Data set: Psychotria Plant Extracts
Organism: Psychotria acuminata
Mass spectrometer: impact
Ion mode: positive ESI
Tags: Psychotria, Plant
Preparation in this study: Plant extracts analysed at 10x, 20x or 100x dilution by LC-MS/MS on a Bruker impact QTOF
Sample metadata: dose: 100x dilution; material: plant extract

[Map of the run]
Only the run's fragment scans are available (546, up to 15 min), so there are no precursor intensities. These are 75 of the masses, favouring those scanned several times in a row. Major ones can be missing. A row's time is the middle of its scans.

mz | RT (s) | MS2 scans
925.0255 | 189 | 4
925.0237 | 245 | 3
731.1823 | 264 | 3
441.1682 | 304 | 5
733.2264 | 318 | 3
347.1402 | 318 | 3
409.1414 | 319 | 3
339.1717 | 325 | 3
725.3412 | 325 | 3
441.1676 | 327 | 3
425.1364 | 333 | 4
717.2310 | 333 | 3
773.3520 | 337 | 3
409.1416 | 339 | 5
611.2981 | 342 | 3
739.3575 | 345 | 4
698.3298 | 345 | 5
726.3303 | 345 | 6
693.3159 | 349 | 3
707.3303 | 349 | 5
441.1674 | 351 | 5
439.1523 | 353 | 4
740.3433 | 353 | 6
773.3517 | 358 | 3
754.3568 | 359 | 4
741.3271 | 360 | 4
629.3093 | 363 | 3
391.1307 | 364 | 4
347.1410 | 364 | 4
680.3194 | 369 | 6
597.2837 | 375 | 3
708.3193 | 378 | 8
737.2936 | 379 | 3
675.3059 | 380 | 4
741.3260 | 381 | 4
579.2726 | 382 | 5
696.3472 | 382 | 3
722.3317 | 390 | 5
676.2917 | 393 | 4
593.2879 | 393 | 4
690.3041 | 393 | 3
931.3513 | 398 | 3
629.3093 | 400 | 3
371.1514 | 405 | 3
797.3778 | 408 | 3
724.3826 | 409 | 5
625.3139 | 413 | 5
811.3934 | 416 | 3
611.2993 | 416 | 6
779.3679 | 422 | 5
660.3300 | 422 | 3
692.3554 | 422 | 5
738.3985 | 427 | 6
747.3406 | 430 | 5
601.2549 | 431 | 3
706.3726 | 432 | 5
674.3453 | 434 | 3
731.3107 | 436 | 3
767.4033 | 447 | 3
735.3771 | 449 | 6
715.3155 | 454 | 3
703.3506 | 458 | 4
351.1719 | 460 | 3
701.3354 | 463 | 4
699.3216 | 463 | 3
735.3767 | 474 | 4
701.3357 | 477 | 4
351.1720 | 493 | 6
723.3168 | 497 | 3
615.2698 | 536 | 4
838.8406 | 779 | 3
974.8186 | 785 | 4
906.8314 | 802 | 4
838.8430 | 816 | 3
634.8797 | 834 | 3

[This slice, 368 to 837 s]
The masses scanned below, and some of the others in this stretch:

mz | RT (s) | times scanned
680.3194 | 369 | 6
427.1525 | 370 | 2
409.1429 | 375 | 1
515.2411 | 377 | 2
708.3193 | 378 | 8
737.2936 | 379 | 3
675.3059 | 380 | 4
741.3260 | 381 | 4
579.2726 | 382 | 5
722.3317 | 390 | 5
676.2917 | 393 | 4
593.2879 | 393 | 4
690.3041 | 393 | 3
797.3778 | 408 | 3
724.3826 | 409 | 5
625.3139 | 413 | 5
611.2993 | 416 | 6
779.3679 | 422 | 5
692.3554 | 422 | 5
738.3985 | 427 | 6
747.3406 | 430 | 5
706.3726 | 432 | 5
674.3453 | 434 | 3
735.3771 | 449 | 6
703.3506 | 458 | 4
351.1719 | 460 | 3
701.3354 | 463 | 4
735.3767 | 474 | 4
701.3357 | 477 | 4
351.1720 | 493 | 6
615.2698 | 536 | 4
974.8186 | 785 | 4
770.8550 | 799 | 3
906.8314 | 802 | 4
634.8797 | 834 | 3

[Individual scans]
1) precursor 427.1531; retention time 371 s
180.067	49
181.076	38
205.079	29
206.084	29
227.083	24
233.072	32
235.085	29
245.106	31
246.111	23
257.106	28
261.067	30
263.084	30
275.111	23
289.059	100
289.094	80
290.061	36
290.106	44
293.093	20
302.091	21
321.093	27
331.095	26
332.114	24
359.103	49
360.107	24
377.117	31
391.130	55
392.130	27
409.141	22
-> Likely metal adduct ion. Estimated probability 0.71.

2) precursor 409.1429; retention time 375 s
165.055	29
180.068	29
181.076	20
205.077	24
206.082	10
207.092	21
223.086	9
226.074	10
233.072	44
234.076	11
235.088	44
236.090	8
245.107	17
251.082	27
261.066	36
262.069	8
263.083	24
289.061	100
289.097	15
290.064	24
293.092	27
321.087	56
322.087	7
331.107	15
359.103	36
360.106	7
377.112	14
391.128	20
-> Tentative composition C22H21N2O6+. Estimated probability 0.50.
Chance of each structure for C22H20N2O6 [M+H]+: CCC(=O)Oc1ccc(-c2nn(-c3ccccc3)c(C(=O)OC)c2C(=O)OC)cc1 (0.20); not listed (0.80)
Peaks: 165.055 C9H9O3+; 180.068 C12H8N2+•; 181.076 C12H9N2+; 205.077 C14H9N2+; 207.092 C14H11N2+; 223.086 C14H11N2O+; 233.072 C15H9N2O+; 245.107 C17H13N2+; 251.082 C15H11N2O2+; 261.066 C16H9N2O2+; 289.061 C17H9N2O3+; 289.097 C18H13N2O2+; 293.092 C17H13N2O3+; 321.087 C18H13N2O4+ (C4H8O2 lost); 331.107 C20H15N2O3+ (C2H6O3 lost); 359.103 C21H15N2O4+; 377.112 C21H17N2O5+ (CH4O lost); 391.128 C22H19N2O5+ (H2O lost)

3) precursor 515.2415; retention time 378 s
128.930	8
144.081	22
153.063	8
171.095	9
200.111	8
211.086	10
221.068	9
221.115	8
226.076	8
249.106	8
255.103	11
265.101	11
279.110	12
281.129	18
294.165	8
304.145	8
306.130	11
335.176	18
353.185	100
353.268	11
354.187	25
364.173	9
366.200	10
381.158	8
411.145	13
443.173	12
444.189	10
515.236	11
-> Likely formula C27H34N2O8 ([M+H]+, ion C27H35N2O8+). A better scan would help confirm this. Estimated probability 0.87.
Chance of each structure for C27H34N2O8 [M+H]+: C=CC(CO)C1CC2c3c(c4ccccc4n3C3OC(CO)C(O)C(O)C3O)CCN2C=C1C(=O)OC (0.11); not listed (0.89)
Peaks: 144.081 C10H10N+; 211.086 C13H11N2O+; 265.101 C21H13+; 279.110 C14H17NO5+•; 281.129 C17H17N2O2+; 335.176 C21H23N2O2+; 353.185 C21H25N2O3+; 411.145 C23H23O7+; 443.173 C27H25NO5+•; 515.236 C27H35N2O8+ (precursor)

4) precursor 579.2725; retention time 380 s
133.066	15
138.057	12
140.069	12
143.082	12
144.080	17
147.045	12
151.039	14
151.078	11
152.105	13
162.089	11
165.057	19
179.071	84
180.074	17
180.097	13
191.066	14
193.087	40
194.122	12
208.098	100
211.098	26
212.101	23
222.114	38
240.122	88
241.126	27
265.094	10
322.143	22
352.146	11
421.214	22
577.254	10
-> Tentative composition C32H39N2O8+. Estimated probability 0.56.
Peaks: 143.082 C6H11N2O2+; 144.080 C10H10N+; 151.039 C8H7O3+; 165.057 C12H7N+•; 179.071 C10H11O3+; 191.066 C6H11N2O5+; 193.087 C11H13O3+; 240.122 C12H18NO4+; 265.094 C13H15NO5+•; 322.143 C20H20NO3+; 352.146 C25H20O2+•; 421.214 C25H29N2O4+

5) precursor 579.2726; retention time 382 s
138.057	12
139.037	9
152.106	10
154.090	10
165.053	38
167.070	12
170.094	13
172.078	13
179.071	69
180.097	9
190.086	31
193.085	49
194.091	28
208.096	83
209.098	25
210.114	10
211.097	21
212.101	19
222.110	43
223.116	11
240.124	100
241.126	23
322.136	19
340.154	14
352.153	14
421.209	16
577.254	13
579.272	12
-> Tentative composition C32H39N2O8+. Estimated probability 0.56.
Peaks: 152.106 C9H14NO+; 167.070 C9H11O3+; 179.071 C10H11O3+; 190.086 C11H12NO2+; 193.085 C11H13O3+; 208.096 C11H14NO3+; 211.097 C11H15O4+; 240.124 C12H18NO4+; 340.154 C20H22NO4+; 352.153 C18H24O7+•; 421.209 C22H31NO7+•; 579.272 C32H39N2O8+ (precursor)

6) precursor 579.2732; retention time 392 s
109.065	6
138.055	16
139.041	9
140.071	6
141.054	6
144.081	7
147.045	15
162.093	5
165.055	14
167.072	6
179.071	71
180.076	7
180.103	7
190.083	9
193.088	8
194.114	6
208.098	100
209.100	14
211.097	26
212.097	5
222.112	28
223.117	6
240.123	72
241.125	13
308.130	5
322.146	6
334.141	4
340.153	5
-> Tentative composition C32H39N2O8+. Estimated probability 0.56.
Peaks: 109.065 C7H9O+; 138.055 C7H8NO2+; 140.071 C7H10NO2+; 141.054 C7H9O3+; 144.081 C10H10N+; 165.055 C9H9O3+; 179.071 C10H11O3+; 208.098 C11H14NO3+; 211.097 C11H15O4+; 222.112 C12H16NO3+; 240.123 C12H18NO4+; 340.153 C20H22NO4+

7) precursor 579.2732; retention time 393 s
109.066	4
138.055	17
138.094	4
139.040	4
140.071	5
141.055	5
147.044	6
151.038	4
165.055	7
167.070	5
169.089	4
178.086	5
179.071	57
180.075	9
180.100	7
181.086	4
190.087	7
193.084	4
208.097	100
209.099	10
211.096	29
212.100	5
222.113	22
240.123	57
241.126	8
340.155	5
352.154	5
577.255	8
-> Tentative composition C32H39N2O8+. Estimated probability 0.56.
Peaks: 138.055 C7H8NO2+; 139.040 C7H7O3+; 140.071 C7H10NO2+; 141.055 C7H9O3+; 147.044 C9H7O2+; 165.055 C9H9O3+; 167.070 C9H11O3+; 178.086 C10H12NO2+; 179.071 C10H11O3+; 190.087 C11H12NO2+; 208.097 C11H14NO3+; 211.096 C11H15O4+; 222.113 C12H16NO3+; 240.123 C12H18NO4+; 340.155 C20H22NO4+; 352.154 C21H22NO4+

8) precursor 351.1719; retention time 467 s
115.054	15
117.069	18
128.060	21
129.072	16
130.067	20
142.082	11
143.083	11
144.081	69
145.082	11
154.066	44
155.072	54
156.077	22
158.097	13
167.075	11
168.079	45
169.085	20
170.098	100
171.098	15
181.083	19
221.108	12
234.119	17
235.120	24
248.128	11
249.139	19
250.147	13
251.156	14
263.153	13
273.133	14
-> Tentative composition C21H23N2O3+. A better scan would help confirm this.

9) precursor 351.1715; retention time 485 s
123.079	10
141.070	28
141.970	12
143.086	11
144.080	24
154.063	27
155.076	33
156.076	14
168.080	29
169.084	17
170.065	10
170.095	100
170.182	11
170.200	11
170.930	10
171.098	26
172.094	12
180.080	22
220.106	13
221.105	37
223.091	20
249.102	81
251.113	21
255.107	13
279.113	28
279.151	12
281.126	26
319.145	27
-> Tentative composition C21H23N2O3+.

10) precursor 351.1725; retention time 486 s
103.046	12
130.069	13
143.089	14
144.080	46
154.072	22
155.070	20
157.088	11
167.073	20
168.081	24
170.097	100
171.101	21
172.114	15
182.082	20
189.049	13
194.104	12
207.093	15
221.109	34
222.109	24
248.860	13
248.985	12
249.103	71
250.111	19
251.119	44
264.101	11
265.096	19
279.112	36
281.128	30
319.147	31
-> [M+H]+ of C21H22N2O3; a weak lead is vallesiachotamine, CC=C(C=O)C1CC2c3[nH]c4ccccc4c3CCN2C=C1C(=O)OC or something close to it. Estimated probability 0.58.
Chance of each structure for C21H22N2O3 [M+H]+: vallesiachotamine, CC=C(C=O)C1CC2c3[nH]c4ccccc4c3CCN2C=C1C(=O)OC (0.32); 19-epi-Cathenamine, COC(=O)C1=COC(C)C2=CN3CCc4c([nH]c5ccccc45)C3CC12 (0.10); not listed (0.58)
Peaks: 144.080 C10H10N+; 155.070 C8H11O3+; 157.088 C11H11N+•; 167.073 C12H9N+•; 168.081 C12H10N+; 170.097 C12H12N+; 182.082 C9H12NO3+; 194.104 C10H14N2O2+•; 249.103 C16H13N2O+; 250.111 C16H14N2O+•; 251.119 C16H15N2O+; 281.128 C17H17N2O2+ (C4H6O lost)

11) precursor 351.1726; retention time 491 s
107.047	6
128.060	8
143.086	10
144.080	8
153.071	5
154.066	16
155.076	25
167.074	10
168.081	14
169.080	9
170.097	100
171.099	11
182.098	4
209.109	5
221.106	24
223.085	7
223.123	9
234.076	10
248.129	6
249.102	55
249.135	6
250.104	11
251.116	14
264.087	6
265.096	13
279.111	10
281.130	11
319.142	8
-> Likely formula C21H22N2O3 ([M+H]+, ion C21H23N2O3+). Estimated probability 0.83.
Chance of each structure for C21H22N2O3 [M+H]+: vallesiachotamine, CC=C(C=O)C1CC2c3[nH]c4ccccc4c3CCN2C=C1C(=O)OC (0.26); 19-epi-Cathenamine, COC(=O)C1=COC(C)C2=CN3CCc4c([nH]c5ccccc45)C3CC12 (0.05); not listed (0.69)
Peaks: 143.086 C11H11+; 153.071 C12H9+; 154.066 C11H8N+; 168.081 C12H10N+; 170.097 C12H12N+; 223.123 C15H15N2+; 249.102 C16H13N2O+; 265.096 C16H13N2O2+ (C5H10O lost)

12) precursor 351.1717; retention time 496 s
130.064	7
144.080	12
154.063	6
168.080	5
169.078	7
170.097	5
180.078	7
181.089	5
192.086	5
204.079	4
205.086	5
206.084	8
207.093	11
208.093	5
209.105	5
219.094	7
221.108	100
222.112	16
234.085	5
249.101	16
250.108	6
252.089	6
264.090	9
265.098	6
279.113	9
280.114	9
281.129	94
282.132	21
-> Likely formula C21H22N2O3 ([M+H]+, ion C21H23N2O3+). A better scan would help confirm this. Estimated probability 0.76.
Chance of each structure for C21H22N2O3 [M+H]+: vallesiachotamine, CC=C(C=O)C1CC2c3[nH]c4ccccc4c3CCN2C=C1C(=O)OC (0.19); 19-epi-Cathenamine, COC(=O)C1=COC(C)C2=CN3CCc4c([nH]c5ccccc45)C3CC12 (0.04); not listed (0.77)
Peaks: 144.080 C10H10N+; 168.080 C12H10N+; 170.097 C12H12N+; 205.086 C12H13O3+; 221.108 C15H13N2+; 279.113 C17H15N2O2+ (C4H8O lost); 281.129 C17H17N2O2+ (C4H6O lost)

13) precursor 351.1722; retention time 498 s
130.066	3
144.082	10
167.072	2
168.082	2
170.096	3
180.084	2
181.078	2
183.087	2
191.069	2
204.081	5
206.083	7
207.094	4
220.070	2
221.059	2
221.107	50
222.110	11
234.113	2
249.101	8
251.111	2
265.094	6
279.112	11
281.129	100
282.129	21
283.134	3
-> Likely formula C21H22N2O3 ([M+H]+, ion C21H23N2O3+). A better scan would help confirm this. Estimated probability 0.77.
Chance of each structure for C21H22N2O3 [M+H]+: vallesiachotamine, CC=C(C=O)C1CC2c3[nH]c4ccccc4c3CCN2C=C1C(=O)OC (0.19); 19-epi-Cathenamine, COC(=O)C1=COC(C)C2=CN3CCc4c([nH]c5ccccc45)C3CC12 (0.04); not listed (0.77)
Peaks: 204.081 C15H10N+; 221.107 C15H13N2+; 281.129 C17H17N2O2+ (C4H6O lost)

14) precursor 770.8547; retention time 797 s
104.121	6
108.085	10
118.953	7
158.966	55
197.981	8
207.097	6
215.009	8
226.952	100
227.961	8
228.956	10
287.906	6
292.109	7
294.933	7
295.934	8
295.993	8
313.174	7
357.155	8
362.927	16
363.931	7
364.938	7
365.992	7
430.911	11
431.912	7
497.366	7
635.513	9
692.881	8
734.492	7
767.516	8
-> Likely salt cluster ion. A better scan would help confirm this. Estimated probability 0.88.

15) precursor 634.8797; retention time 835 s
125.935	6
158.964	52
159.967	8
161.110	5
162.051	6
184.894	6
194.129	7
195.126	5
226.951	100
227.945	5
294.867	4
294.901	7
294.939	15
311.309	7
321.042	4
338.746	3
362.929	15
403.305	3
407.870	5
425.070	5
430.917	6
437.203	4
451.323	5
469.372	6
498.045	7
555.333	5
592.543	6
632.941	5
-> Likely salt cluster ion. Estimated probability 0.80.

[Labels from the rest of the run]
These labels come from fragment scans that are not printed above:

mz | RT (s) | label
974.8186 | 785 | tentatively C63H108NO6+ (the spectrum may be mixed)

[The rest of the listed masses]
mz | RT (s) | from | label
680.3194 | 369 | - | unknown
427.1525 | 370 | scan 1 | probably a metal adduct ion
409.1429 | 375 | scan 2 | tentatively C22H21N2O6+
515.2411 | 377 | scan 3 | probably C27H34N2O8 [M+H]+
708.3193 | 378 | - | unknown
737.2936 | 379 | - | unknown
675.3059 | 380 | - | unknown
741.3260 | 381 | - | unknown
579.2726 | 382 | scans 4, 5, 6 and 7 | tentatively C32H39N2O8+
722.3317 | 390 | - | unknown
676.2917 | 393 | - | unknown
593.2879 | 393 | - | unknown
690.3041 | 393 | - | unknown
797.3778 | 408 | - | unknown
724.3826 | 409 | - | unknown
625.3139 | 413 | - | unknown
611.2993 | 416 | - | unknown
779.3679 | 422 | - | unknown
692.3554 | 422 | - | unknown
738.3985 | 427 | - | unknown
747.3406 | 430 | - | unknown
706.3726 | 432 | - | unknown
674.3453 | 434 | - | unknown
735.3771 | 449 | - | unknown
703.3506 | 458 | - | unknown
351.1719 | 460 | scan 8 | tentatively C21H23N2O3+
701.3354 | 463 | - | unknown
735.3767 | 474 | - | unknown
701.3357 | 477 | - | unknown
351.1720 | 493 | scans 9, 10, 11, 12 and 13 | tentatively vallesiachotamine or an isomer, C21H22N2O3 [M+H]+
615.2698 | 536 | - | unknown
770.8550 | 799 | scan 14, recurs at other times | probably a salt cluster ion (perhaps background, or a peak's tail)
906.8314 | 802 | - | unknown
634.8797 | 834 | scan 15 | probably a salt cluster ion